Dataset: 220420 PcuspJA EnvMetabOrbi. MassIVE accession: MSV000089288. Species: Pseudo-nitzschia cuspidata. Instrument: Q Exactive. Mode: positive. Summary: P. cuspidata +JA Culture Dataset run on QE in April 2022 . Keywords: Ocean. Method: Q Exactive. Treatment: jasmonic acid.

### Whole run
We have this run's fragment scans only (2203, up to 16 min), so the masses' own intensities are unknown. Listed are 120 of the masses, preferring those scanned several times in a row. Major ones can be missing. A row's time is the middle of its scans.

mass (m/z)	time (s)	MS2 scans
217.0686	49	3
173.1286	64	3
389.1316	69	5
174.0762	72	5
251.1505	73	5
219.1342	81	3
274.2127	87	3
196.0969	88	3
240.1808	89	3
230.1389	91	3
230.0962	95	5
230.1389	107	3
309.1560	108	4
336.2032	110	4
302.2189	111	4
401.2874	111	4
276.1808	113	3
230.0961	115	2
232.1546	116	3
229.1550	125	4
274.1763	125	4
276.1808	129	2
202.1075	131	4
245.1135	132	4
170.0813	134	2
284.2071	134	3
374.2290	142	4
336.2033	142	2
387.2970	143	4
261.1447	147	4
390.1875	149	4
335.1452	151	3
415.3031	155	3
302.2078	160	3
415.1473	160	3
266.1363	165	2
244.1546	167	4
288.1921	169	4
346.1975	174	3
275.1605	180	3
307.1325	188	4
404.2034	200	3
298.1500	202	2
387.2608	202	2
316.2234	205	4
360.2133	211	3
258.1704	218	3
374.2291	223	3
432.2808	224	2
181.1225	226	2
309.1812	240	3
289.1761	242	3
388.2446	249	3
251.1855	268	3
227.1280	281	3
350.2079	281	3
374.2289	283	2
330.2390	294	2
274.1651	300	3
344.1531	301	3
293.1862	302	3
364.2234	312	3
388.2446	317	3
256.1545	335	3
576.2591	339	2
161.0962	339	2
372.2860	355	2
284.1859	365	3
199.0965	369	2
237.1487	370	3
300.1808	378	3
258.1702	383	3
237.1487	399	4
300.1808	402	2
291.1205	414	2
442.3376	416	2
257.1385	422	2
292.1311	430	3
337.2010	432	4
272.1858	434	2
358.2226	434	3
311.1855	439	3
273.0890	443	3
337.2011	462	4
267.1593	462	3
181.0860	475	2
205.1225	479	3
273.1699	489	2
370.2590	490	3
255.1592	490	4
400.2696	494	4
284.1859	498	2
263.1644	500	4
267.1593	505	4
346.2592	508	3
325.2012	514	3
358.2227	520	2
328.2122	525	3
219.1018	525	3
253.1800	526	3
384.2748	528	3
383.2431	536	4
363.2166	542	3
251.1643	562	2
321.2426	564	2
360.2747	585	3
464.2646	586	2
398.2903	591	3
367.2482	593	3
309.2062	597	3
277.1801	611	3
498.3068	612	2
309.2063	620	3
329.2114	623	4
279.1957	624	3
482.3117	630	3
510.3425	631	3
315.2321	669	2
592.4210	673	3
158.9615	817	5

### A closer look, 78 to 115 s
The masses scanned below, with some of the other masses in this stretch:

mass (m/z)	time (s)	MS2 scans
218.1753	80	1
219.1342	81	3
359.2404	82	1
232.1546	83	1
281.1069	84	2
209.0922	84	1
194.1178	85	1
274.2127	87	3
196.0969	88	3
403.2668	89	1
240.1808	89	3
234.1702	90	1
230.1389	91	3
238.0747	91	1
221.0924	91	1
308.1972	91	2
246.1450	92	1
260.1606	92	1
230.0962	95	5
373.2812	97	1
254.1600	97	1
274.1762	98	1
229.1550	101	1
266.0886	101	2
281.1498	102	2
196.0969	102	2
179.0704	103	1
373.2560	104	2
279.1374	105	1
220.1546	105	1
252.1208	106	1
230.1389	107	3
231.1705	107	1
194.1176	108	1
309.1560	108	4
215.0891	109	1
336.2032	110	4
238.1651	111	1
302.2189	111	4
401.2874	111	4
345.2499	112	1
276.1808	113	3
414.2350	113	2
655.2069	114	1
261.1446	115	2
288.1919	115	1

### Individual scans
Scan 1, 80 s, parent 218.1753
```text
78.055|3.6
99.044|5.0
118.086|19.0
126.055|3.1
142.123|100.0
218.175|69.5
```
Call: Ion formula C11H24NO3+; adduct and structure open.
Fragment ions: 99.044 C5H7O2+; 118.086 C5H12NO2+ (C6H12O lost); 142.123 C8H16NO+ (C3H8O2 lost); 218.175 precursor

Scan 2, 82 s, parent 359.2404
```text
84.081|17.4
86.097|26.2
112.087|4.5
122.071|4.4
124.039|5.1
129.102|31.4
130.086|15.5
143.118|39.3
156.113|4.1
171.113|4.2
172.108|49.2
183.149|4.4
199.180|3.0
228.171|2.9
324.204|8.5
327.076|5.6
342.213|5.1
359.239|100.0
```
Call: Likely formula C15H30N6O4 ([M+H]+, ion C15H31N6O4+).
Fragment ions: 84.081 C5H10N+; 86.097 C5H12N+; 112.087 C5H10N3+; 122.071 C6H8N3+; 124.039 C6H6NO2+; 129.102 C6H13N2O+; 130.086 C6H12NO2+; 143.118 C7H15N2O+; 156.113 C7H14N3O+; 171.113 C8H15N2O2+ (C7H16N4O2 lost); 172.108 C7H14N3O2+ (C8H17N3O2 lost); 183.149 C10H19N2O+ (C5H12N4O3 lost); 199.180 C11H23N2O+ (C4H8N4O3 lost); 228.171 C11H22N3O2+ (C4H9N3O2 lost); 324.204 C15H26N5O3+ (H2O + NH3 lost); 359.239 precursor

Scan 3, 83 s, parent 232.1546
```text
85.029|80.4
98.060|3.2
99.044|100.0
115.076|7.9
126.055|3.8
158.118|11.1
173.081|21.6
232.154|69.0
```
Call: Level 3: CAR 4:0 | C11H21NO4 | [M+H]+. Branching and the place of the chain on the backbone are not determined.
Fragment ions: 85.029 C4H5O2+ (C7H17NO2 lost); 99.044 C5H7O2+ (C6H15NO2 lost); 115.076 C6H11O2+ (C5H11NO2 lost); 158.118 C8H16NO2+ (C3H6O2 lost); 173.081 C8H13O4+ (C3H9N lost); 232.154 precursor

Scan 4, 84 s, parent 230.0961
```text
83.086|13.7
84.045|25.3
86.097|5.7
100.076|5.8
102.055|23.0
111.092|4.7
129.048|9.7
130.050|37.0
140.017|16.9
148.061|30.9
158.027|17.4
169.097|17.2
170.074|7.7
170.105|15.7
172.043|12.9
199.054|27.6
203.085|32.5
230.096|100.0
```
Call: Mass differences fit HCN to 203.085, CH5N to 199.054, C2H4O2 to 170.074. By mass alone: 169.097 C8H13N2O2+, 111.092 C6H11N2+, 102.055 C4H8NO2+, 100.076 C5H10NO+, 86.097 C5H12N+, 84.045 C4H6NO+, 83.086 C6H11+. Often a marker: 86.097 (leucine or isoleucine immonium), 84.045 (glutamate or glutamine fragment); isomers are possible.

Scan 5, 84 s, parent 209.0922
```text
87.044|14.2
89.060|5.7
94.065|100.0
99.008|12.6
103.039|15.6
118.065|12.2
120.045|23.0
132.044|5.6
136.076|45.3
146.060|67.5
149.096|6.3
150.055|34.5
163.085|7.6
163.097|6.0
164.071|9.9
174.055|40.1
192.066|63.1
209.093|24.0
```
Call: Kynurenine, C10H12N2O3, [M+H]+, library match (level 2). SMILES Nc1ccccc1C(=O)CC(N)C(=O)O. Compound class: Organic oxygen compounds / Organooxygen compounds.
Fragment ions: 94.065 C6H8N+ (C4H5NO3 lost); 99.008 C4H3O3+ (C6H10N2 lost); 118.065 C8H8N+ (C2H5NO3 lost); 120.045 C7H6NO+ (C3H7NO2 lost); 132.044 C8H6NO+ (C2H7NO2 lost); 136.076 C8H10NO+ (C2H3NO2 lost); 146.060 C9H8NO+ (CH5NO2 lost); 150.055 C8H8NO2+ (C2H5NO lost); 164.071 C9H10NO2+ (CH3NO lost); 174.055 C10H8NO2+ (H2O + NH3 lost); 192.066 C10H10NO3+ (NH3 lost); 209.093 precursor

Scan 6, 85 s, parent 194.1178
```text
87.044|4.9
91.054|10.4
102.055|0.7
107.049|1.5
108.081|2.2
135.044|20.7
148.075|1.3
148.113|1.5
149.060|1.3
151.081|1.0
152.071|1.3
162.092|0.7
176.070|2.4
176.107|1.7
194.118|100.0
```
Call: Ion formula C11H16NO2+; adduct and structure open.
Chance of each structure for C11H16NO2 [M]+: benzyl-(carboxymethyl)-dimethylazanium, C[N+](C)(CC(=O)O)Cc1ccccc1 (0.06); (4-carboxyphenyl)methyl-trimethylazanium, C[N+](C)(C)Cc1ccc(C(=O)O)cc1 (0.04); something else (0.90)
Fragment ions: 87.044 C4H7O2+ (C7H9N lost); 91.054 C7H7+ (C4H9NO2 lost); 107.049 C7H7O+ (C4H9NO lost); 108.081 C7H10N+ (C4H6O2 lost); 135.044 C8H7O2+ (C3H9N lost); 148.075 C9H10NO+ (C2H6O lost); 148.113 C10H14N+ (CH2O2 lost); 149.060 C9H9O2+ (C2H7N lost); 152.071 C8H10NO2+ (C3H6 lost); 176.107 C11H14NO+ (H2O lost); 194.118 precursor

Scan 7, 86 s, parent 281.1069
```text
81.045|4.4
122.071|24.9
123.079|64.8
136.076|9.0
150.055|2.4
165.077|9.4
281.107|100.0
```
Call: Tentatively Cc1ncc(Cn2c(C)c(CCO)sc2=O)c(N)n1 (C12H16N4O2S, [M+H]+).
Chance of each structure for C12H16N4O2S [M+H]+: Cc1ncc(Cn2c(C)c(CCO)sc2=O)c(N)n1 (0.65); something else (0.35)
Fragment ions: 81.045 C4H5N2+; 122.071 C6H8N3+ (C6H9NO2S lost); 136.076 C8H10NO+ (C4H7N3OS lost); 165.077 C7H9N4O+ (C5H8OS lost); 281.107 precursor

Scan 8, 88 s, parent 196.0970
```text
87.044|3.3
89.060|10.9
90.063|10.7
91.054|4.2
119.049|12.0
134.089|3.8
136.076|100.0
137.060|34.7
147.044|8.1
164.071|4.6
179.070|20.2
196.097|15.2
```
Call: Neutral formula C10H13NO3 ([M+H]+); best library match Tyrosine methyl ester, SMILES COC(=O)C(N)Cc1ccc(O)cc1.
Fragment ions: 91.054 C7H7+ benzyl/tropylium; 119.049 C8H7O+ (C2H7NO2 lost); 136.076 C8H10NO+ tyrosine immonium; 137.060 C8H9O2+ (C2H5NO lost); 147.044 C9H7O2+; 179.070 C10H11O3+ (NH3 lost); 196.097 precursor

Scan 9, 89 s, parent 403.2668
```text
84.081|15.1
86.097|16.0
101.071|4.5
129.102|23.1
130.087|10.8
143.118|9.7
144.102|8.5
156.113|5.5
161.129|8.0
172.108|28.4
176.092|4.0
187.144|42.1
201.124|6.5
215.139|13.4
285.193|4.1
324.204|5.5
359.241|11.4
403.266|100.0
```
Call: Likely formula C17H34N6O5 ([M+H]+, ion C17H35N6O5+). Class: Polypeptides.
Fragment ions: 84.081 C5H10N+; 86.097 C5H12N+; 101.071 C4H9N2O+; 129.102 C6H13N2O+; 130.087 C6H12NO2+; 143.118 C7H15N2O+; 144.102 C7H14NO2+; 156.113 C7H14N3O+; 161.129 C7H17N2O2+; 172.108 C7H14N3O2+; 176.092 C7H14NO4+; 187.144 C9H19N2O2+; 201.124 C9H17N2O3+; 215.139 C10H19N2O3+ (C7H16N4O2 lost); 285.193 C13H25N4O3+ (C4H10N2O2 lost); 324.204 C15H26N5O3+; 359.241 C15H31N6O4+ (C2H4O lost); 403.266 precursor

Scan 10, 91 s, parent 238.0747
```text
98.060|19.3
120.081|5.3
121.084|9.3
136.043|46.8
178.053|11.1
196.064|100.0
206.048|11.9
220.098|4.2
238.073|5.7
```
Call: Likely formula C8H15NO5S ([M+H]+, ion C8H16NO5S+). Class: Carboxylic acids and derivatives.
Chance of each structure for C8H15NO5S [M+H]+: methyl (2S)-2-acetamido-4-methylsulfonylbutanoate, COC(=O)C(CCS(C)(=O)=O)NC(C)=O (in silico) (0.13); something else (0.87)
Fragment ions: 98.060 C5H8NO+ (C3H8O4S lost); 120.081 C8H10N+; 136.043 C4H10NO2S+ (C4H6O3 lost); 178.053 C6H12NO3S+ (C2H4O2 lost); 196.064 C6H14NO4S+ (C2H2O lost); 206.048 C7H12NO4S+ (CH4O lost); 238.073 precursor

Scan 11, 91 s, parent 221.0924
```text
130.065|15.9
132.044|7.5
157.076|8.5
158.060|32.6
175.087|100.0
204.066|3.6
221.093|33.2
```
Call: Tentatively Oxindolylalanine, NC(CC1C(=O)Nc2ccccc21)C(=O)O (C11H12N2O3, [M+H]+). Class: Indoles and derivatives.
Chance of each structure for C11H12N2O3 [M+H]+: Oxindolylalanine, NC(CC1C(=O)Nc2ccccc21)C(=O)O (0.64); O=C(O)C1CC2c3ccccc3NOC2N1 (0.04); 2-(3-amino-2-oxo-3,4-dihydro-1H-quinolin-4-yl)acetic acid, NC1C(=O)Nc2ccccc2C1CC(=O)O (0.04); O=C(O)C1CC2(O)c3ccccc3NC2N1 (0.03); something else (0.25)
Fragment ions: 130.065 C9H8N+ (C2H5NO3 lost); 132.044 C8H6NO+ (C3H7NO2 lost); 157.076 C10H9N2+ (CH2O2 + H2O lost); 158.060 C10H8NO+ (CH5NO2 lost); 175.087 C10H11N2O+ (CH2O2 lost); 221.093 precursor

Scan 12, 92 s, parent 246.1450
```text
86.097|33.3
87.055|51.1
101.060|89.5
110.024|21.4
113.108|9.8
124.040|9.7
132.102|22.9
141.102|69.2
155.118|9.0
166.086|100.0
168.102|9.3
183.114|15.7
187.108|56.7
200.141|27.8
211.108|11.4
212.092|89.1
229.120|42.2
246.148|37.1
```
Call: Likely formula C10H19N3O4 ([M+H]+, ion C10H20N3O4+). Class: Carboxylic acids and derivatives.
Chance of each structure for C10H19N3O4 [M+H]+: Asparaginyl-Isoleucine, CCC(C)C(NC(=O)C(N)CC(N)=O)C(=O)O (0.18); Asn-Leu, CC(C)CC(NC(=O)C(N)CC(N)=O)C(=O)O (0.04); something else (0.78)
Fragment ions: 86.097 C5H12N+ (C5H8N2O4 lost); 87.055 C3H7N2O+ (C7H13NO3 lost); 101.060 C5H9O2+ (C5H11N3O2 lost); 110.024 C5H4NO2+; 113.108 C6H13N2+ (C4H7NO4 lost); 124.040 C6H6NO2+; 132.102 C6H14NO2+ (C4H6N2O2 lost); 141.102 C7H13N2O+ (C3H7NO3 lost); 155.118 C8H15N2O+ (C2H5NO3 lost); 166.086 C9H12NO2+; 168.102 C9H14NO2+ (CH6N2O2 lost); 183.114 C9H15N2O2+ (CH5NO2 lost); 187.108 C8H15N2O3+ (C2H5NO lost); 211.108 C10H15N2O3+ (H2O + NH3 lost)

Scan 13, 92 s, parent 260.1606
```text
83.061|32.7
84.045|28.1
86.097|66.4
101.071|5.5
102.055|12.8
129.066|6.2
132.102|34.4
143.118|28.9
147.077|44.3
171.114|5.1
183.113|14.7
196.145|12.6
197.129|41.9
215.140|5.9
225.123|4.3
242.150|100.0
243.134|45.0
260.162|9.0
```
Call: Likely formula C11H21N3O4 ([M+H]+, ion C11H22N3O4+). Class: Carboxylic acids and derivatives.
Chance of each structure for C11H21N3O4 [M+H]+: Gln-Ile, CCC(C)C(NC(=O)C(N)CCC(N)=O)C(=O)O (0.10); Gln-Leu, CC(C)CC(NC(=O)C(N)CCC(N)=O)C(=O)O (0.06); something else (0.84)
Fragment ions: 83.061 C4H7N2+ (C7H15NO4 lost); 84.045 C4H6NO+ (C7H16N2O3 lost); 86.097 C5H12N+ (C6H10N2O4 lost); 101.071 C4H9N2O+ (C7H13NO3 lost); 102.055 C4H8NO2+ (C7H14N2O2 lost); 129.066 C5H9N2O2+ (C6H13NO2 lost); 132.102 C6H14NO2+ (C5H8N2O2 lost); 143.118 C7H15N2O+ (C4H7NO3 lost); 147.077 C5H11N2O3+ (C6H11NO lost); 171.114 C8H15N2O2+ (C3H7NO2 lost); 183.113 C9H15N2O2+ (C2H7NO2 lost); 196.145 C10H18N3O+ (CH2O2 + H2O lost); 197.129 C10H17N2O2+ (CH5NO2 lost); 215.140 C10H19N2O3+ (CH3NO lost); 225.123 C11H17N2O3+ (H2O + NH3 lost); 242.150 C11H20N3O3+ (H2O lost); 243.134 C11H19N2O4+ (NH3 lost); 260.162 precursor

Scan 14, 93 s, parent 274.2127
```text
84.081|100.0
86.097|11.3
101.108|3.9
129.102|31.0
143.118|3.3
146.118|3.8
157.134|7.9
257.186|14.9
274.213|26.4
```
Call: Tentatively 6-amino-2-[[(2S)-2-aminoheptanoyl]amino]hexanoic acid, CCCCCC(N)C(=O)NC(CCCCN)C(=O)O or a related isomer (C13H27N3O3, [M+H]+). Class: Carboxylic acids and derivatives.
Fragment ions: 84.081 C5H10N+ (C8H18N2O3 lost); 86.097 C5H12N+ (C8H16N2O3 lost); 129.102 C6H13N2O+ (C7H15NO2 lost); 157.134 C8H17N2O+ (C5H11NO2 lost); 257.186 C13H25N2O3+ (NH3 lost); 274.213 precursor

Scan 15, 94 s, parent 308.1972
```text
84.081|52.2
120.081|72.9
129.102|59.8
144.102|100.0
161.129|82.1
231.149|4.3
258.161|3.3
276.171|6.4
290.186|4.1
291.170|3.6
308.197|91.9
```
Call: Likely formula C16H25N3O3 ([M+H]+, ion C16H26N3O3+). Class: Carboxylic acids and derivatives.
Chance of each structure for C16H25N3O3 [M+H]+: COC(=O)C(CCCCN)NC(=O)C(N)Cc1ccccc1 (in silico) (0.16); something else (0.84)
Fragment ions: 84.081 C5H10N+; 120.081 C8H10N+ (C8H16N2O3 lost); 129.102 C6H13N2O+ (C10H13NO2 lost); 144.102 C7H14NO2+ (C9H12N2O lost); 161.129 C7H17N2O2+ (C9H9NO lost); 231.149 C14H19N2O+ (C2H7NO2 lost); 276.171 C15H22N3O2+ (CH4O lost); 290.186 C16H24N3O2+ (H2O lost); 308.197 precursor

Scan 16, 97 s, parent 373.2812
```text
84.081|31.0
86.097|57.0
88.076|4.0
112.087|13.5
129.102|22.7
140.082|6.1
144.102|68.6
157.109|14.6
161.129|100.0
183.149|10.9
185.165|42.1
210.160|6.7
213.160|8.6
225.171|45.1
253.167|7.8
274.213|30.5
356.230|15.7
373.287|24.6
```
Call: Likely formula C18H36N4O4 ([M+H]+, ion C18H37N4O4+). Class: Polypeptides.
Fragment ions: 84.081 C5H10N+; 86.097 C5H12N+; 88.076 C4H10NO+; 112.087 C5H10N3+; 129.102 C6H13N2O+; 140.082 C6H10N3O+; 144.102 C7H14NO2+; 157.109 C6H13N4O+; 161.129 C7H17N2O2+; 183.149 C10H19N2O+ (C8H18N2O3 lost); 185.165 C10H21N2O+ (C8H16N2O3 lost); 210.160 C11H20N3O+ (C7H17NO3 lost); 213.160 C11H21N2O2+ (C7H16N2O2 lost); 225.171 C11H21N4O+ (C7H16O3 lost); 274.213 C13H28N3O3+ (C5H9NO lost)

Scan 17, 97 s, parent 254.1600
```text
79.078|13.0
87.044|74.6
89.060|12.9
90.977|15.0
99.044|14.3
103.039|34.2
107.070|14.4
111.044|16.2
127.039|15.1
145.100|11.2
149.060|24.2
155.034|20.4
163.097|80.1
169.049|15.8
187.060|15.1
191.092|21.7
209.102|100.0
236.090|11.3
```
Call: Likely formula C10H20O6 ([M+NH4]+, ion C10H24NO6+).
Chance of each structure for C10H20O6 [M+NH4]+: ethyl 2-[2-[2-(2-hydroxyethoxy)ethoxy]ethoxy]acetate, CCOC(=O)COCCOCCOCCO (0.22); something else (0.78)
Fragment ions: 87.044 C4H7O2+; 89.060 C4H9O2+ (C6H15NO4 lost); 99.044 C5H7O2+; 103.039 C4H7O3+; 107.070 C4H11O3+ (C6H13NO3 lost); 111.044 C6H7O2+; 127.039 C6H7O3+; 163.097 C7H15O4+ (C3H9NO2 lost); 191.092 C8H15O5+; 209.102 C8H17O6+ (C2H7N lost)

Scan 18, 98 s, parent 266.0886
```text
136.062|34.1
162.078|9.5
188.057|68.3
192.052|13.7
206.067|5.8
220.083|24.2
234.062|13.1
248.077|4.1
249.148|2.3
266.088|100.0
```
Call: Likely formula C10H11N5O4 ([M+H]+, ion C10H12N5O4+). Class: Carboxylic acids and derivatives.
Chance of each structure for C10H11N5O4 [M+H]+: COC(=O)CC(Nc1ncnc2nc[nH]c12)C(=O)O (in silico) (0.10); 2-(7H-purin-6-ylamino)pentanedioic acid, O=C(O)CCC(Nc1ncnc2nc[nH]c12)C(=O)O (0.04); something else (0.86)
Fragment ions: 136.062 C5H6N5+ (C5H6O4 lost); 162.078 C7H8N5+ (C3H4O4 lost); 188.057 C8H6N5O+ (C2H6O3 lost); 192.052 C7H6N5O2+ (C3H6O2 lost); 206.067 C8H8N5O2+ (C2H4O2 lost); 220.083 C9H10N5O2+ (CH2O2 lost); 234.062 C9H8N5O3+ (CH4O lost); 266.088 precursor

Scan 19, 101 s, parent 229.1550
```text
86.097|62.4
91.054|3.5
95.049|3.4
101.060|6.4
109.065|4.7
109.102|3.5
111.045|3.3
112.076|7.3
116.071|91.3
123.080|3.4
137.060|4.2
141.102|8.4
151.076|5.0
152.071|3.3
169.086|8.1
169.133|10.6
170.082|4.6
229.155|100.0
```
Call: Likely formula C11H20N2O3 ([M+H]+, ion C11H21N2O3+). Class: Carboxylic acids and derivatives.
Fragment ions: 86.097 C5H12N+ (C6H9NO3 lost); 101.060 C5H9O2+ (C6H12N2O lost); 109.065 C7H9O+ (C4H12N2O2 lost); 112.076 C6H10NO+ (C5H11NO2 lost); 116.071 C5H10NO2+ (C6H11NO lost); 137.060 C8H9O2+; 141.102 C7H13N2O+ (C4H8O2 lost); 151.076 C9H11O2+; 169.086 C9H13O3+ (C2H8N2 lost); 169.133 C9H17N2O+ (C2H4O2 lost); 170.082 C8H12NO3+ (C3H9N lost); 229.155 precursor

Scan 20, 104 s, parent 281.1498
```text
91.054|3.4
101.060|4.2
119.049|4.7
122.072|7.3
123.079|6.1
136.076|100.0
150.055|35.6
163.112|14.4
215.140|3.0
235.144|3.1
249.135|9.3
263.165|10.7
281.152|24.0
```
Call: Tentatively Tyrosyl-Valine, CC(C)C(NC(=O)C(N)Cc1ccc(O)cc1)C(=O)O or a related isomer (C14H20N2O4, [M+H]+). Class: Carboxylic acids and derivatives.
Chance of each structure for C14H20N2O4 [M+H]+: Tyrosyl-Valine, CC(C)C(NC(=O)C(N)Cc1ccc(O)cc1)C(=O)O (0.20); something else (0.80)
Fragment ions: 101.060 C5H9O2+ (C9H12N2O2 lost); 119.049 C8H7O+ (C6H14N2O3 lost); 136.076 C8H10NO+ (C6H11NO3 lost); 150.055 C8H8NO2+ (C6H13NO2 lost); 163.112 C11H15O+ (C3H6N2O3 lost); 281.152 precursor

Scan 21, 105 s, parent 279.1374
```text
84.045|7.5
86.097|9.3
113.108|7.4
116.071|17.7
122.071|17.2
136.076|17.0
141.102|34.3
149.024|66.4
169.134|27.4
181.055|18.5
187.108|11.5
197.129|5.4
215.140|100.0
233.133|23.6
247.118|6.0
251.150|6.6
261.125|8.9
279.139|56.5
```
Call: Likely formula C11H22N2O4S ([M+H]+, ion C11H23N2O4S+). A better scan would help confirm this.
Fragment ions: 84.045 C4H6NO+ (C7H17NO3S lost); 86.097 C5H12N+ (C6H11NO4S lost); 113.108 C6H13N2+ (C5H10O4S lost); 116.071 C5H10NO2+ (C6H13NO2S lost); 136.076 C8H10NO+; 141.102 C7H13N2O+ (C4H10O3S lost); 149.024 C8H5O3+; 169.134 C9H17N2O+ (C2H6O3S lost); 187.108 C8H15N2O3+ (C3H8OS lost); 197.129 C10H17N2O2+; 215.140 C10H19N2O3+ (CH4OS lost); 233.133 C10H21N2O2S+ (CH2O2 lost); 279.139 precursor

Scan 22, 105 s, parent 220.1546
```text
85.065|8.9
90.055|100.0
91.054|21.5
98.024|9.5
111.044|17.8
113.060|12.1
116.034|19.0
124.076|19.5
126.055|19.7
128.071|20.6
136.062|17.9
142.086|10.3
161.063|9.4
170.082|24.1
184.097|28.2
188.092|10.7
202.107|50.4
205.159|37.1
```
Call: Ion formula probably C10H22NO4+.

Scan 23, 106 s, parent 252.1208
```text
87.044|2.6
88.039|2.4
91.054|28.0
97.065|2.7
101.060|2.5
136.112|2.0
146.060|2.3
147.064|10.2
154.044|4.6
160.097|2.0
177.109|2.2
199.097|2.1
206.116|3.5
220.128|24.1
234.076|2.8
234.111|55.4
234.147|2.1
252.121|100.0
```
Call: Likely formula C11H19NO4 ([M+Na]+, ion C11H19NNaO4+). Class: Carboxylic acids and derivatives.
Fragment ions: 87.044 C4H7O2+ (C7H12NNaO2 lost); 88.039 C3H6NO2+ (C8H13NaO2 lost); 91.054 C7H7+; 97.065 C6H9O+ (C5H10NNaO3 lost); 101.060 C5H9O2+ (C6H10NNaO2 lost); 146.060 C9H8NO+; 206.116 C10H17NNaO2+ (CH2O2 lost); 234.111 C11H17NNaO3+ (H2O lost); 252.121 precursor

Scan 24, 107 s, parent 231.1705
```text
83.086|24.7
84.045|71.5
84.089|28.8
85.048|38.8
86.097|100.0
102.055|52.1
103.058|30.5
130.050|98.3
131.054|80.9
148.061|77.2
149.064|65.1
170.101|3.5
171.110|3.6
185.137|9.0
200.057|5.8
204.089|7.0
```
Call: Likely formula C11H22N2O3 ([M+H]+, ion C11H23N2O3+). Class: Carboxylic acids and derivatives.
Fragment ions: 83.086 C6H11+ (C5H12N2O3 lost); 84.045 C4H6NO+ (C7H17NO2 lost); 86.097 C5H12N+ (C6H11NO3 lost); 102.055 C4H8NO2+ (C7H15NO lost); 130.050 C5H8NO3+ (C6H15N lost)

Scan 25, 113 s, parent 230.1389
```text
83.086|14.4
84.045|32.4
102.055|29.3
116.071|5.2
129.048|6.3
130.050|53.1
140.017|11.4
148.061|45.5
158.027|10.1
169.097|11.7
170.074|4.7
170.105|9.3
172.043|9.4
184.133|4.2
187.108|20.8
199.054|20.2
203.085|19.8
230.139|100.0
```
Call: Appears at about the same time as scan 23, and together they fit one molecule, C11H19NO4, as [M+Na]+ there and [M+H]+ here. So this ion is probably C11H20NO4+.
Chance of each structure for C11H19NO4 [M+H]+: 2-(cyclohexylamino)pentanedioic acid, O=C(O)CCC(NC1CCCCC1)C(=O)O (0.11); something else (0.89)
Fragment ions: 83.086 C6H11+ (C5H9NO4 lost); 84.045 C4H6NO+ (C7H14O3 lost); 102.055 C4H8NO2+ (C7H12O2 lost); 116.071 C5H10NO2+ (C6H10O2 lost); 130.050 C5H8NO3+ (C6H12O lost); 148.061 C5H10NO4+ (C6H10 lost); 184.133 C10H18NO2+ (CH2O2 lost); 230.139 precursor

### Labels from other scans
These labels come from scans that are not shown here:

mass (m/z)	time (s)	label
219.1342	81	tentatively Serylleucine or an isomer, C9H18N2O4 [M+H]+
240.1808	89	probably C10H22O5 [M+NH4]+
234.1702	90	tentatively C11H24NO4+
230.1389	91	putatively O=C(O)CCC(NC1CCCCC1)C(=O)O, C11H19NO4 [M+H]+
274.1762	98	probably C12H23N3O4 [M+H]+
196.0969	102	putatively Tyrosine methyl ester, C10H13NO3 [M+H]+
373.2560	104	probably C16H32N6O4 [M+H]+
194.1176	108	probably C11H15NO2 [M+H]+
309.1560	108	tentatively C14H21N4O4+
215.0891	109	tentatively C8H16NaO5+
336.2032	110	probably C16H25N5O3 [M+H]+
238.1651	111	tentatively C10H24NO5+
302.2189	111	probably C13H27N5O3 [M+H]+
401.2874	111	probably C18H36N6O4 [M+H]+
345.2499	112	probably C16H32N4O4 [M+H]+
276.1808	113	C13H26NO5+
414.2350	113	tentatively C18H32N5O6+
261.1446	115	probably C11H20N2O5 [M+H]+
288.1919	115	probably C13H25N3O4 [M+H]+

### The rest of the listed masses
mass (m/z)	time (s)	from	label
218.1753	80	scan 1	C11H24NO3+
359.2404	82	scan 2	probably C15H30N6O4 [M+H]+
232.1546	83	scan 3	CAR 4:0, C11H21NO4 [M+H]+
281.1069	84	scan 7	tentatively Cc1ncc(Cn2c(C)c(CCO)sc2=O)c(N)n1, C12H16N4O2S [M+H]+
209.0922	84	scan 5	putatively Kynurenine, C10H12N2O3 [M+H]+
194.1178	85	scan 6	C11H16NO2+
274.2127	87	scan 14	tentatively 6-amino-2-[[(2S)-2-aminoheptanoyl]amino]hexanoic acid or an isomer, C13H27N3O3 [M+H]+
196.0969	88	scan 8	putatively Tyrosine methyl ester, C10H13NO3 [M+H]+
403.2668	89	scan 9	probably C17H34N6O5 [M+H]+
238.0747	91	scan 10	probably C8H15NO5S [M+H]+
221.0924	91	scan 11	tentatively Oxindolylalanine, C11H12N2O3 [M+H]+
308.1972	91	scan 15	probably C16H25N3O3 [M+H]+
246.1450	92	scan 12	probably C10H19N3O4 [M+H]+
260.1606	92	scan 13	probably C11H21N3O4 [M+H]+
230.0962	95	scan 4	not assigned
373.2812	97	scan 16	probably C18H36N4O4 [M+H]+
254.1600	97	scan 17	probably C10H20O6 [M+NH4]+
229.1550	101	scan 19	probably C11H20N2O3 [M+H]+
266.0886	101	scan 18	probably C10H11N5O4 [M+H]+
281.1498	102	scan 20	tentatively Tyrosyl-Valine or an isomer, C14H20N2O4 [M+H]+
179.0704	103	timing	probably [M+H-NH3]+ of the molecule that gives 196.0969 (putatively Tyrosine methyl ester)
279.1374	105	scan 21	probably C11H22N2O4S [M+H]+
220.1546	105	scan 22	tentatively C10H22NO4+
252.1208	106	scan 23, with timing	probably [M+Na]+ of the molecule that gives 230.1389 (C11H19NO4)
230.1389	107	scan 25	probably C11H19NO4 [M+H]+
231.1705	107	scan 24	probably C11H22N2O3 [M+H]+
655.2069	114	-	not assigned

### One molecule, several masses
- At 102 s, 2 masses probably come from one molecule, putatively Tyrosine methyl ester (C10H13NO3): 196.0969 [M+H]+ and 179.0704 [M+H-NH3]+.
- At 107 s, 2 masses probably come from one molecule, C11H19NO4: 230.1389 [M+H]+ and 252.1208 [M+Na]+.